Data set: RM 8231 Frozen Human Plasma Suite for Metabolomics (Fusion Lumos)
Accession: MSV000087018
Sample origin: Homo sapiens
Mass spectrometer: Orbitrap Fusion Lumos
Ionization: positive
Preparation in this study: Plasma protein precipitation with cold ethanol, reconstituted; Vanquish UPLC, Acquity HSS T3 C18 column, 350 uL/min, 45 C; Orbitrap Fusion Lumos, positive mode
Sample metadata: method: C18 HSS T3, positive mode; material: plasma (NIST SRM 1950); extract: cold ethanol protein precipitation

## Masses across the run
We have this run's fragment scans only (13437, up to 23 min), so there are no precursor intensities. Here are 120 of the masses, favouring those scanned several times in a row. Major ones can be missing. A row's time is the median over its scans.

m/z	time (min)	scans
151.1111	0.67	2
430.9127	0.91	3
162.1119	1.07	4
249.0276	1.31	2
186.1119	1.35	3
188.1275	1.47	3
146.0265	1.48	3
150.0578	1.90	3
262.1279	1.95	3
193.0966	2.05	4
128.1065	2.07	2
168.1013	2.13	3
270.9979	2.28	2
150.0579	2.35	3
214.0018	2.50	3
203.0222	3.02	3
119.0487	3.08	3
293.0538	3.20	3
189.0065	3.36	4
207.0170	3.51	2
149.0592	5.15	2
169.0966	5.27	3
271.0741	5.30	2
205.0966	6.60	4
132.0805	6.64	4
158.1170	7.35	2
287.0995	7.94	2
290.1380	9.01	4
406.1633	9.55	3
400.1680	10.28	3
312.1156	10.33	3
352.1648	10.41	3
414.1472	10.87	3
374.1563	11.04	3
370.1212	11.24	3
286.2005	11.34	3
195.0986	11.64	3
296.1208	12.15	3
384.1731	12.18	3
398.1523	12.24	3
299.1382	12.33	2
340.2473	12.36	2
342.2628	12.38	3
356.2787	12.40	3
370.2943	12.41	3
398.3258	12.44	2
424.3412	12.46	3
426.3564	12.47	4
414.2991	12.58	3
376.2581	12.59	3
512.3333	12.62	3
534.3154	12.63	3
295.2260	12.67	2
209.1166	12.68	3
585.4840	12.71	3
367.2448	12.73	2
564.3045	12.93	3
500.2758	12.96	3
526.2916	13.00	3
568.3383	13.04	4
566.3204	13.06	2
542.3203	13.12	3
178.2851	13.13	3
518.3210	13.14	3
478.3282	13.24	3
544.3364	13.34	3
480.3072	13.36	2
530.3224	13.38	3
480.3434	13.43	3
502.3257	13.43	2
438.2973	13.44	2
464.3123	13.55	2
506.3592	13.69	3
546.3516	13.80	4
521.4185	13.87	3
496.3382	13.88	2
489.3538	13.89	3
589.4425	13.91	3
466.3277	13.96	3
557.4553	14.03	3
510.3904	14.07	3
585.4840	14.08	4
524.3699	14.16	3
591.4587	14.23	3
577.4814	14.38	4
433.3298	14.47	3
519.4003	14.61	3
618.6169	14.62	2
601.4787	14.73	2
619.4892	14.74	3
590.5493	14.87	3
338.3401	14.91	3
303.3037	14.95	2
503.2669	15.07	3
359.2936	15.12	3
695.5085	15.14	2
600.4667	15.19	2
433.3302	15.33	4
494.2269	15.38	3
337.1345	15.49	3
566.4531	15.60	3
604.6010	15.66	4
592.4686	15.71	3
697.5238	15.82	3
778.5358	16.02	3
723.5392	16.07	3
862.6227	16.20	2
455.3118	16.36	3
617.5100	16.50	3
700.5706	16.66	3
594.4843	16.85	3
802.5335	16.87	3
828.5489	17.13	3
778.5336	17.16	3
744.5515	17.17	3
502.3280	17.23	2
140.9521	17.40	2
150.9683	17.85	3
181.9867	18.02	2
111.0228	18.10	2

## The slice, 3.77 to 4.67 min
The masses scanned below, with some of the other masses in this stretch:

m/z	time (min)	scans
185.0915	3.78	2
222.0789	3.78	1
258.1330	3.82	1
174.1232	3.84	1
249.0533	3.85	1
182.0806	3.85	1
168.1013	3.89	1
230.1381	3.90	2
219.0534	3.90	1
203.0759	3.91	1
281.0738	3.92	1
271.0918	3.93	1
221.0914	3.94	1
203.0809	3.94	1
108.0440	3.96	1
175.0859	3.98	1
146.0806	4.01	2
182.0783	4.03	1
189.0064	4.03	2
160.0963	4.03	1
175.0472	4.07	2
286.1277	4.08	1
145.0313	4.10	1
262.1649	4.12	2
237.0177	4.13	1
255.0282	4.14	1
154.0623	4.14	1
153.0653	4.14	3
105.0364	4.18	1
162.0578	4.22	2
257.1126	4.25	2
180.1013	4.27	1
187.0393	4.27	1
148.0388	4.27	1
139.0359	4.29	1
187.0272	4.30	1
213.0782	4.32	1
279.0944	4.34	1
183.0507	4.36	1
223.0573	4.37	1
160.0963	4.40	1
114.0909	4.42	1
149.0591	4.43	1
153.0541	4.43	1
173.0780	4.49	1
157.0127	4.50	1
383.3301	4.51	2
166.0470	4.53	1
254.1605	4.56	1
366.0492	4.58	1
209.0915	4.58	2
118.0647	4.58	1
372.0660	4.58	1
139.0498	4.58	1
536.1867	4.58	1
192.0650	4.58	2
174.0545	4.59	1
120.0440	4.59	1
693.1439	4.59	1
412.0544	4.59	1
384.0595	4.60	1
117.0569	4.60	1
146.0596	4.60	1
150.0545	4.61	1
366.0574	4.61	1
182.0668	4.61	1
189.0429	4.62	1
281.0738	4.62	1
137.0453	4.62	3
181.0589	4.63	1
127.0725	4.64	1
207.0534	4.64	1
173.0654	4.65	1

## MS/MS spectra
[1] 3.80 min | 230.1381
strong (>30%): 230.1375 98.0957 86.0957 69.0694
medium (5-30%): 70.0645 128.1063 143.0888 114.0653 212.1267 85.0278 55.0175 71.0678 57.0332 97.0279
Ion formula C11H20NO4+; adduct and structure open.
Annotated peaks: 230.1375 precursor | 212.1267 C11H18NO3+ (loss of H2O) | 128.1063 C7H14NO+ | 98.0957 C6H12N+ | 97.0279 C5H5O2+ | 86.0957 C5H12N+ | 85.0278 C4H5O2+ | 70.0645 C4H8N+ | 69.0694 C5H9+ | 57.0332 C3H5O+ | 55.0175 C3H3O+

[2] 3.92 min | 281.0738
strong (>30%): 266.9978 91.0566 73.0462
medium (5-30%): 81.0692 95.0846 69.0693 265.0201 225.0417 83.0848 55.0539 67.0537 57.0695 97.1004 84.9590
Likely siloxane background ion.

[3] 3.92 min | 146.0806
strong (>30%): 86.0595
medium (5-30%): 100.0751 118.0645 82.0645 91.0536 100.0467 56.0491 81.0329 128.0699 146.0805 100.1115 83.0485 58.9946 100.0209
Ion C6H12NO3+, likely [M+H]+ of C6H11NO3; structure open.
Annotated peaks: 146.0805 precursor | 128.0699 C6H10NO2+ (loss of H2O) | 100.0751 C5H10NO+ (loss of CH2O2) | 86.0595 C4H8NO+ (loss of C2H4O2) | 83.0485 C5H7O+ (loss of CH5NO2) | 82.0645 C5H8N+ (loss of CH2O2 + H2O) | 81.0329 C5H5O+ | 56.0491 C3H6N+ (loss of C3H6O3)

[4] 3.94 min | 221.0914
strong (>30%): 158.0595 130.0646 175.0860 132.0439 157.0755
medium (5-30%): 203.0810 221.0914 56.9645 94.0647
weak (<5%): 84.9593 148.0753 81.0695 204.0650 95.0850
Ion C11H13N2O3+, likely [M+H]+ of C11H12N2O3; structure open.
Annotated peaks: 221.0914 precursor | 203.0810 C11H11N2O2+ (loss of H2O) | 175.0860 C10H11N2O+ (loss of CH2O2) | 158.0595 C10H8NO+ (loss of CH5NO2) | 157.0755 C10H9N2+ (loss of CH2O2 + H2O) | 148.0753 C9H10NO+ (loss of C2H3NO2) | 132.0439 C8H6NO+ (loss of C3H7NO2) | 130.0646 C9H8N+ (loss of C2H5NO3) | 94.0647 C6H8N+
Chance of each structure for C11H12N2O3 [M+H]+: Oxindolylalanine, NC(CC1C(=O)Nc2ccccc21)C(=O)O, p=0.48 | O=C(O)C1CC2c3ccccc3NOC2N1, p=0.04 | 2-(3-amino-2-oxo-3,4-dihydro-1H-quinolin-4-yl)acetic acid, NC1C(=O)Nc2ccccc2C1CC(=O)O, p=0.04 | O=C(O)C1CC2(O)c3ccccc3NC2N1, p=0.03 | something else, p=0.41

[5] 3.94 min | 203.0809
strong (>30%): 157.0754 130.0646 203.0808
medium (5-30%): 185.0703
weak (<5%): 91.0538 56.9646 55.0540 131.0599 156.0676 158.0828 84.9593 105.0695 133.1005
Comes out with scan 4, and the two masses fit one molecule, C11H12N2O3, as [M+H]+ there and [M+H-H2O]+ here. So this ion is probably C11H11N2O2+.
Annotated peaks: 203.0808 precursor | 185.0703 C11H9N2O+ (loss of H2O) | 157.0754 C10H9N2+ (loss of CH2O2) | 130.0646 C9H8N+ (loss of C2H3NO2)

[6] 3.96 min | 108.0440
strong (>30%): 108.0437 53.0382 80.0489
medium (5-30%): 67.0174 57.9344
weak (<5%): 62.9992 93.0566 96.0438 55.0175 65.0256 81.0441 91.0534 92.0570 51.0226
Ion formula C6H6NO+; adduct and structure open.
Annotated peaks: 108.0437 precursor | 80.0489 C5H6N+ (loss of CO) | 67.0174 C4H3O+ (loss of C2H3N) | 53.0382 C4H5+ (loss of C2HNO)

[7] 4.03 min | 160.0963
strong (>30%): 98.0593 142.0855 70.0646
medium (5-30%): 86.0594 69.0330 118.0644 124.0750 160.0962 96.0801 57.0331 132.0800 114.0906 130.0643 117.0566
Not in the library, but it fragments like N-methyldeoxynojirimycin (CN1CC(O)C(O)C(O)C1CO) offset by -18.0106 = -H2O. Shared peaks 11, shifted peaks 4. That gives C7H14NO3+. The link is tentative.
Annotated peaks: 160.0962 precursor | 142.0855 C7H12NO2+ (loss of H2O) | 124.0750 C7H10NO+ (loss of 2 H2O) | 114.0906 C6H12NO+ (loss of CH2O2) | 98.0593 C5H8NO+ (loss of C2H6O2) | 96.0801 C6H10N+ (loss of CH2O2 + H2O) | 86.0594 C4H8NO+ (loss of C3H6O2) | 70.0646 C4H8N+ (loss of C3H6O3) | 69.0330 C4H5O+ (loss of C3H9NO2) | 57.0331 C3H5O+

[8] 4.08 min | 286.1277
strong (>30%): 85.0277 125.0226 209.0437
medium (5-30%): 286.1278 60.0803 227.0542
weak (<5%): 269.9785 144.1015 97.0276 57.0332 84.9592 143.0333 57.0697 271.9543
Ion formula C13H20NO6+; adduct and structure open.
Annotated peaks: 286.1278 precursor | 227.0542 C10H11O6+ (loss of C3H9N) | 209.0437 C10H9O5+ | 144.1015 C7H14NO2+ | 125.0226 C6H5O3+ | 85.0277 C4H5O2+ | 60.0803 C3H10N+

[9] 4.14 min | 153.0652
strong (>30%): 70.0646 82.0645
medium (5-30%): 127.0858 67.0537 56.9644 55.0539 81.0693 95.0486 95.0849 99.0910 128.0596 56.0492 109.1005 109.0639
Ion formula C7H9N2O2+; adduct and structure open.
Annotated peaks: 95.0486 C6H7O+ (loss of CH2N2O) | 82.0645 C5H8N+ (loss of C2HNO2) | 81.0693 C6H9+ (loss of CN2O2) | 70.0646 C4H8N+ (loss of C3HNO2) | 67.0537 C5H7+ (loss of C2H2N2O2) | 56.0492 C3H6N+ (loss of C4H3NO2) | 55.0539 C4H7+ (loss of C3H2N2O2)

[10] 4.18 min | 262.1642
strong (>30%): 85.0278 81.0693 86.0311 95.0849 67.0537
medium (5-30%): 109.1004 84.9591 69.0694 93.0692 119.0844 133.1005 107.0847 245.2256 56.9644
Lipid: CAR 5:0;O (C12H23NO5, [M+H]+).
Annotated peaks: 133.1005 C10H13+ | 119.0844 C9H11+ | 109.1004 C8H13+ | 107.0847 C8H11+ | 95.0849 C7H11+ | 93.0692 C7H9+ | 85.0278 C4H5O2+ | 81.0693 C6H9+ | 69.0694 C5H9+ | 67.0537 C5H7+

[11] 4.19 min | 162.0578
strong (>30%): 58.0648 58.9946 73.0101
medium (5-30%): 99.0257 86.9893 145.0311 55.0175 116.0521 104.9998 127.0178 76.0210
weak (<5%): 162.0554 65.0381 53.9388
Ion C6H12NO2S+, likely [M+H]+ of C6H11NO2S; structure open. Class: Carboxylic acids and derivatives.
Annotated peaks: 145.0311 C6H9O2S+ (loss of NH3) | 116.0521 C5H10NS+ (loss of CH2O2) | 104.9998 C3H5O2S+ (loss of C3H7N) | 99.0257 C5H7S+ (loss of CH5NO2) | 86.9893 C3H3OS+ (loss of C3H9NO) | 76.0210 C2H6NS+ (loss of C4H6O2) | 73.0101 C3H5S+ (loss of C3H7NO2) | 58.9946 C2H3S+ | 58.0648 C3H8N+ | 55.0175 C3H3O+
Chance of each structure for C6H11NO2S [M+H]+: CC1(C)NC(C(=O)O)CS1, p=0.29 | 2-ethyl-1,3-thiazolidine-4-carboxylic acid, CCC1NC(C(=O)O)CS1, p=0.24 | 6-methylthiomorpholine-3-carboxylic acid, CC1CNC(C(=O)O)CS1, p=0.04 | something else, p=0.43

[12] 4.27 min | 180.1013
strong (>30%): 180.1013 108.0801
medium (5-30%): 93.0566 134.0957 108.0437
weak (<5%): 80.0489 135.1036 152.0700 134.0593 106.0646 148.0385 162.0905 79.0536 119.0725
Ion C10H14NO2+, likely [M+H]+ of C10H13NO2; structure open.
Annotated peaks: 180.1013 precursor | 152.0700 C8H10NO2+ (loss of C2H4) | 134.0957 C9H12N+ (loss of CH2O2) | 134.0593 C8H8NO+ (loss of C2H6O) | 108.0801 C7H10N+ (loss of C3H4O2) | 108.0437 C6H6NO+ (loss of C4H8O) | 93.0566 C6H7N+• | 80.0489 C5H6N+

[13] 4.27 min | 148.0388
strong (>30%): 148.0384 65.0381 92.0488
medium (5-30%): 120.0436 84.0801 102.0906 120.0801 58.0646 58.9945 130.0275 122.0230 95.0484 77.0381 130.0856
Ion formula C8H6NO2+; adduct and structure open.
Annotated peaks: 148.0384 precursor | 122.0230 C6H4NO2+ (loss of C2H2) | 120.0436 C7H6NO+ (loss of CO) | 92.0488 C6H6N+ (loss of C2O2) | 77.0381 C6H5+ (loss of C2HNO2) | 65.0381 C5H5+ (loss of C3HNO2)

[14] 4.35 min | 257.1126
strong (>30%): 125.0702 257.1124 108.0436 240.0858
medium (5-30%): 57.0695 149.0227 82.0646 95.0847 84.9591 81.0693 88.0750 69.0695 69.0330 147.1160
Ion C11H17N2O5+, likely [M+H]+ of C11H16N2O5; structure open.
Annotated peaks: 257.1124 precursor | 240.0858 C11H14NO5+ (loss of NH3) | 149.0227 C8H5O3+ | 125.0702 C6H9N2O+ | 108.0436 C6H6NO+ | 95.0847 C7H11+ | 88.0750 C4H10NO+ | 82.0646 C5H8N+ | 81.0693 C6H9+ | 69.0695 C5H9+ | 69.0330 C4H5O+ | 57.0695 C4H9+
Chance of each structure for C11H16N2O5 [M+H]+: 1-(beta-Ribofuranosyl)-1,4-dihydronicotinamide, NC(=O)C1=CN(C2OC(CO)C(O)C2O)C=CC1, p=0.49 | O=C(NC1OC(CO)C(O)C1O)C1=CN=CCC1, p=0.04 | NC(=O)C1=CN(C2(O)COC(CO)C2O)C=CC1, p=0.03 | something else, p=0.44

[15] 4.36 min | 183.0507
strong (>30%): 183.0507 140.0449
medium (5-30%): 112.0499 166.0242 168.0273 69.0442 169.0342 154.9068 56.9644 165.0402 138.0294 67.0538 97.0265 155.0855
Ion C6H7N4O3+, likely [M+H]+ of C6H6N4O3; structure open.
Annotated peaks: 183.0507 precursor | 169.0342 C5H5N4O3+ (loss of CH2) | 168.0273 C5H4N4O3+• | 166.0242 C6H4N3O3+ (loss of NH3) | 165.0402 C6H5N4O2+ (loss of H2O) | 140.0449 C5H6N3O2+ (loss of HNCO) | 138.0294 C5H4N3O2+ (loss of CH3NO) | 112.0499 C4H6N3O+ (loss of C2HNO2) | 97.0265 C3H3N3O+• | 69.0442 C3H5N2+
Chance of each structure for C6H6N4O3 [M+H]+: 7-Methyluric acid, Cn1c(=O)[nH]c2[nH]c(=O)[nH]c(=O)c21, p=0.46 | 8-methoxy-3,7-dihydropurine-2,6-dione, COc1nc2[nH]c(=O)[nH]c(=O)c2[nH]1, p=0.11 | 7-methoxy-3H-purine-2,6-dione, COn1cnc2[nH]c(=O)[nH]c(=O)c21, p=0.04 | 2-methoxy-7,9-dihydro-1H-purine-6,8-dione, COc1nc2[nH]c(=O)[nH]c2c(=O)[nH]1, p=0.04 | COc1[nH]c(=O)nc2[nH]c(=O)[nH]c12 (in silico), p=0.03 | something else, p=0.32

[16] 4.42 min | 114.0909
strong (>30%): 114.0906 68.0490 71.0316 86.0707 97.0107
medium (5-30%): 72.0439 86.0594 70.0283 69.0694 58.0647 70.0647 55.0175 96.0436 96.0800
Ion formula C6H12NO+; adduct and structure open. May be an in-source fragment.
Annotated peaks: 114.0906 precursor | 96.0800 C6H10N+ (loss of H2O) | 86.0594 C4H8NO+ (loss of C2H4) | 72.0439 C3H6NO+ (loss of C3H6) | 70.0647 C4H8N+ (loss of C2H4O) | 70.0283 C3H4NO+ (loss of C3H8) | 69.0694 C5H9+ (loss of CH3NO) | 68.0490 C4H6N+ (loss of C2H6O) | 58.0647 C3H8N+ (loss of C3H4O) | 55.0175 C3H3O+ (loss of C3H9N)

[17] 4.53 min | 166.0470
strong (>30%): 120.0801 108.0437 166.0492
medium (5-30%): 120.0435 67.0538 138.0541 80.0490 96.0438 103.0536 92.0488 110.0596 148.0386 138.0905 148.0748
Ion formula C6H9NNaO3+; adduct and structure open. Another ion of the same compound would help confirm this.

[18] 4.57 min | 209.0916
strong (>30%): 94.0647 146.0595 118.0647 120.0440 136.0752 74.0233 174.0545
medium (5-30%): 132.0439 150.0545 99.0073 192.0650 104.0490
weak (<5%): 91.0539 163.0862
[M+H]+, C10H12N2O3, Nc1ccccc1C(=O)CC(N)C(=O)O, Kynurenine [level 2]. Class: Organic oxygen compounds / Organooxygen compounds.
Annotated peaks: 192.0650 C10H10NO3+ (loss of NH3) | 174.0545 C10H8NO2+ (loss of H2O + NH3) | 150.0545 C8H8NO2+ (loss of C2H5NO) | 146.0595 C9H8NO+ (loss of CH5NO2) | 136.0752 C8H10NO+ from *CC(=O)c1ccccc1N | 132.0439 C8H6NO+ (loss of C2H7NO2) | 120.0440 C7H6NO+ from *C(=O)c1ccccc1N | 118.0647 C8H8N+ (loss of C2H5NO3) | 104.0490 C7H6N+ | 99.0073 C4H3O3+ | 94.0647 C6H8N+ from *c1ccccc1N | 74.0233 C2H4NO2+

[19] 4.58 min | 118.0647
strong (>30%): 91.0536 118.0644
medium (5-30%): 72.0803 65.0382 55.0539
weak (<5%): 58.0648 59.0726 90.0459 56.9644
Ion formula C8H8N+; adduct and structure open. Class: Indoles and derivatives.
Annotated peaks: 118.0644 precursor | 91.0536 C7H7+ (loss of HCN) | 65.0382 C5H5+ (loss of C3H3N)

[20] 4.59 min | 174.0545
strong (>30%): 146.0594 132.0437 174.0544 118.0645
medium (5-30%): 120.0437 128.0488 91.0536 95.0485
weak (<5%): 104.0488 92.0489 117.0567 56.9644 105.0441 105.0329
Ion formula C10H8NO2+; adduct and structure open. May be an in-source fragment.
Annotated peaks: 174.0544 precursor | 146.0594 C9H8NO+ (loss of CO) | 132.0437 C8H6NO+ (loss of C2H2O) | 128.0488 C9H6N+ (loss of CH2O2) | 120.0437 C7H6NO+ (loss of C3H2O) | 118.0645 C8H8N+ (loss of C2O2) | 104.0488 C7H6N+ (loss of C3H2O2) | 92.0489 C6H6N+ (loss of C4H2O2) | 91.0536 C7H7+ (loss of C3HNO2)

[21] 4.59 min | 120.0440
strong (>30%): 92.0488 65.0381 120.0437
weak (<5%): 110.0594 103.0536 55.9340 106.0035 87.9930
Ion formula C7H6NO+; adduct and structure open. May be an in-source fragment.
Annotated peaks: 120.0437 precursor | 92.0488 C6H6N+ (loss of CO) | 65.0381 C5H5+ (loss of C2HNO)

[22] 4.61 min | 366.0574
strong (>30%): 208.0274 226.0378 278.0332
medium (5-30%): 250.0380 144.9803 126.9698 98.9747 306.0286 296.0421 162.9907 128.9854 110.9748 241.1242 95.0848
By mass alone: 95.0848 C7H11+. No confident formula. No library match.

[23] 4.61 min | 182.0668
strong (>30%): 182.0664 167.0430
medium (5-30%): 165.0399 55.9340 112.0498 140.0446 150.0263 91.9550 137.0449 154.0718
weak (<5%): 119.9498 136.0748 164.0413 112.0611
Ion C6H8N5O2+, likely [M+H]+ of C6H7N5O2; structure open.
Annotated peaks: 182.0664 precursor | 167.0430 C5H5N5O2+• | 165.0399 C6H5N4O2+ (loss of NH3) | 154.0718 C5H8N5O+ (loss of CO) | 140.0446 C5H6N3O2+ (loss of CH2N2) | 137.0449 C5H5N4O+ (loss of CH3NO) | 112.0498 C4H6N3O+ (loss of C2H2N2O)
Chance of each structure for C6H7N5O2 [M+H]+: 2-imino-7-methyl-3H-purine-6,8-diol, Cn1c(=O)[nH]c2[nH]c(N)nc(=O)c21, p=0.10 | something else, p=0.90

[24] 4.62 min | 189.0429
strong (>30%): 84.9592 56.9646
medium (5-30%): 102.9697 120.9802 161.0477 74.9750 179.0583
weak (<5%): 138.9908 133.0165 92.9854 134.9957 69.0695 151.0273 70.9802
Probably not a sample metabolite as such: calcium adduct ion, CaC6H13O4+.

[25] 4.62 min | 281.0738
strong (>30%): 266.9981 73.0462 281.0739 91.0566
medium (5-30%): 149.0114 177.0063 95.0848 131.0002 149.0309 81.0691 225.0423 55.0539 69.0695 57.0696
Likely siloxane background ion.

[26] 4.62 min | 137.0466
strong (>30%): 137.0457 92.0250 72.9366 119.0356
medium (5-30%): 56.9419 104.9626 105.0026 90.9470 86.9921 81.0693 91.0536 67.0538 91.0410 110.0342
Precursor loses H2O to 119.0356, CH3NO to 92.0250, CH2O2 to 91.0410. By mass alone: 110.0342 C4H4N3O+, 91.0536 C7H7+, 67.0538 C5H7+. No confident formula. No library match.

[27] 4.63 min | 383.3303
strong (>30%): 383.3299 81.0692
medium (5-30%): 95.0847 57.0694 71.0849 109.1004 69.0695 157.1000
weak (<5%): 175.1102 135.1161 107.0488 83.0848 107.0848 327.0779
Tentatively 3,5-cholestadien-7-one, CC(C)CCCC(C)C1CCC2C3C(=O)C=C4C=CCCC4(C)C3CCC12C or a related isomer (C27H42O, [M+H]+). Class: Steroids and steroid derivatives.
Annotated peaks: 383.3299 precursor | 175.1102 C12H15O+ | 157.1000 C12H13+ | 135.1161 C10H15+ | 109.1004 C8H13+ | 107.0848 C8H11+ | 107.0488 C7H7O+ | 95.0847 C7H11+ | 83.0848 C6H11+ | 81.0692 C6H9+ | 71.0849 C5H11+ | 69.0695 C5H9+ | 57.0694 C4H9+
Chance of each structure for C27H42O [M+H]+: 3,5-cholestadien-7-one, CC(C)CCCC(C)C1CCC2C3C(=O)C=C4C=CCCC4(C)C3CCC12C, p=0.41 | CC(C)CCCC(C)C1CCC2C3=CC=C4CC(=O)CCC4(C)C3CCC21C, p=0.20 | CC(C)CCCC(C)C1CCC2C3=CC(=O)C4CC=CCC4(C)C3CCC21C, p=0.06 | something else, p=0.33

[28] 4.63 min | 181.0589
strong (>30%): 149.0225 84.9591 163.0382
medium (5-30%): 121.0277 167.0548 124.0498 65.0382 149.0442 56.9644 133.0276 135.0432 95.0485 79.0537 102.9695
By mass alone: 124.0498 C5H6N3O+, 95.0485 C6H7O+, 79.0537 C6H7+, 65.0382 C5H5+. No confident formula. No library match.

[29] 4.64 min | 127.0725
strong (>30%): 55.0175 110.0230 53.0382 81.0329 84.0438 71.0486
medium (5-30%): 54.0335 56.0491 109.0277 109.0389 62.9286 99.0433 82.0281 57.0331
By mass alone: 84.0438 C4H6NO+, 82.0281 C4H4NO+, 81.0329 C5H5O+, 71.0486 C4H7O+, 57.0331 C3H5O+, 56.0491 C3H6N+, 55.0175 C3H3O+, 54.0335 C3H4N+, 53.0382 C4H5+. No confident formula. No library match.

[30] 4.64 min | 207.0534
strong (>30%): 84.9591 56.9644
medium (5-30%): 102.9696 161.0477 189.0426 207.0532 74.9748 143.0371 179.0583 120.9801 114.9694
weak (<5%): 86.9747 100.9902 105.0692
Probably not a sample metabolite as such: calcium adduct ion, CaC6H15O5+.

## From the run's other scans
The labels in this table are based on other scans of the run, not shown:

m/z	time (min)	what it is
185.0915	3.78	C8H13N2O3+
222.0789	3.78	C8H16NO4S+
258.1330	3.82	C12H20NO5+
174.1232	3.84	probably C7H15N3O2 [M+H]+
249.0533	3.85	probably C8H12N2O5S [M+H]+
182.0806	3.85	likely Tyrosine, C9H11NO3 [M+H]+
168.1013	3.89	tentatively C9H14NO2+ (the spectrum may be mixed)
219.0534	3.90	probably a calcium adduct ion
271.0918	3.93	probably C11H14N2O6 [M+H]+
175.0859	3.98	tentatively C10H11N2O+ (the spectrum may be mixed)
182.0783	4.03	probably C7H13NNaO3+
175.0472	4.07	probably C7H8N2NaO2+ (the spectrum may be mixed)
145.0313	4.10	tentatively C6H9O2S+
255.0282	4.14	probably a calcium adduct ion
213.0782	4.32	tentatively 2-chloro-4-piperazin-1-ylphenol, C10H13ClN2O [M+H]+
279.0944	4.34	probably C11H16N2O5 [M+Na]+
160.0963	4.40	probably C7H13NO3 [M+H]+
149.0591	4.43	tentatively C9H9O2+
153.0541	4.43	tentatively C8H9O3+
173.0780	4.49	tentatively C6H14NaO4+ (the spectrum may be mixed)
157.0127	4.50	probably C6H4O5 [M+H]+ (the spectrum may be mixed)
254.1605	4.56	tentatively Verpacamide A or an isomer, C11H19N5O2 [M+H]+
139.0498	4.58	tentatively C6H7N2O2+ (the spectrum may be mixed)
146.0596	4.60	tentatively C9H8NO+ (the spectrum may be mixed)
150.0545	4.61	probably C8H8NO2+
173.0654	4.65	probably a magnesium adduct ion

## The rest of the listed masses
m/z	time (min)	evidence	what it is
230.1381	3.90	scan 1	C11H20NO4+
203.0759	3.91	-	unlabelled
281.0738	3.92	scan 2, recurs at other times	probably a siloxane background ion (perhaps background, or a peak's tail)
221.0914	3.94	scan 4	probably C11H12N2O3 [M+H]+
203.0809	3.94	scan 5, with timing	probably [M+H-H2O]+ of the molecule that gives 221.0914 (C11H12N2O3)
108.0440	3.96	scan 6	C6H6NO+
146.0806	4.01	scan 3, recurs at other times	probably C6H11NO3 [M+H]+ (perhaps background, or a peak's tail)
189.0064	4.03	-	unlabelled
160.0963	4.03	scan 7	C7H14NO3+
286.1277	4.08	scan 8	C13H20NO6+
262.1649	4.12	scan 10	CAR 5:0;O, C12H23NO5 [M+H]+
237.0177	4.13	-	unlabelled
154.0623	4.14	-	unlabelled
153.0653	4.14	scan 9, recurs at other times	C7H9N2O2+ (perhaps background, or a peak's tail)
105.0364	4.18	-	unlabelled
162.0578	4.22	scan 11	probably C6H11NO2S [M+H]+
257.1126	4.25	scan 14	probably C11H16N2O5 [M+H]+
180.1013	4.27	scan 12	probably C10H13NO2 [M+H]+
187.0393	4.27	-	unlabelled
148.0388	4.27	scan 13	C8H6NO2+
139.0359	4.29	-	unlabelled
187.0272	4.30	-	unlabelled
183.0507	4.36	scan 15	probably C6H6N4O3 [M+H]+
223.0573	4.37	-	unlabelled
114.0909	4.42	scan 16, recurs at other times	C6H12NO+ (perhaps background, or a peak's tail)
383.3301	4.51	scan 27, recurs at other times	tentatively 3,5-cholestadien-7-one or an isomer, C27H42O [M+H]+ (perhaps background, or a peak's tail)
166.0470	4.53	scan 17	probably C6H9NNaO3+
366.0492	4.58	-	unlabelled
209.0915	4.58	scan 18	putatively Kynurenine, C10H12N2O3 [M+H]+
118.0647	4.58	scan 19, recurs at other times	C8H8N+ (perhaps background, or a peak's tail)
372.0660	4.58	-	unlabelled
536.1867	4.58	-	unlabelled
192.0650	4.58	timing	probably [M+H-NH3]+ of the molecule that gives 209.0915 (putatively Kynurenine)
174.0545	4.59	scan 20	C10H8NO2+
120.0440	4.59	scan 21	C7H6NO+
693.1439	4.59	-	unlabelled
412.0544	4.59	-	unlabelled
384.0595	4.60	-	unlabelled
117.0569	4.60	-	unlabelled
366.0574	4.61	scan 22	unlabelled
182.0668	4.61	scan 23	probably C6H7N5O2 [M+H]+
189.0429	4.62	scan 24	probably a calcium adduct ion
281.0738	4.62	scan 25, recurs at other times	probably a siloxane background ion (perhaps background, or a peak's tail)
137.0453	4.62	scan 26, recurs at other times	unlabelled (perhaps background, or a peak's tail)
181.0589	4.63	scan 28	unlabelled
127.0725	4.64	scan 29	unlabelled
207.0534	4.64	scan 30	probably a calcium adduct ion

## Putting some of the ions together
- At 3.94 min, 2 masses probably come from one molecule, C11H12N2O3: 221.0914 [M+H]+ and 203.0809 [M+H-H2O]+.
- At 4.58 min, 2 masses probably come from one molecule, putatively Kynurenine (C10H12N2O3): 209.0915 [M+H]+ and 192.0650 [M+H-NH3]+.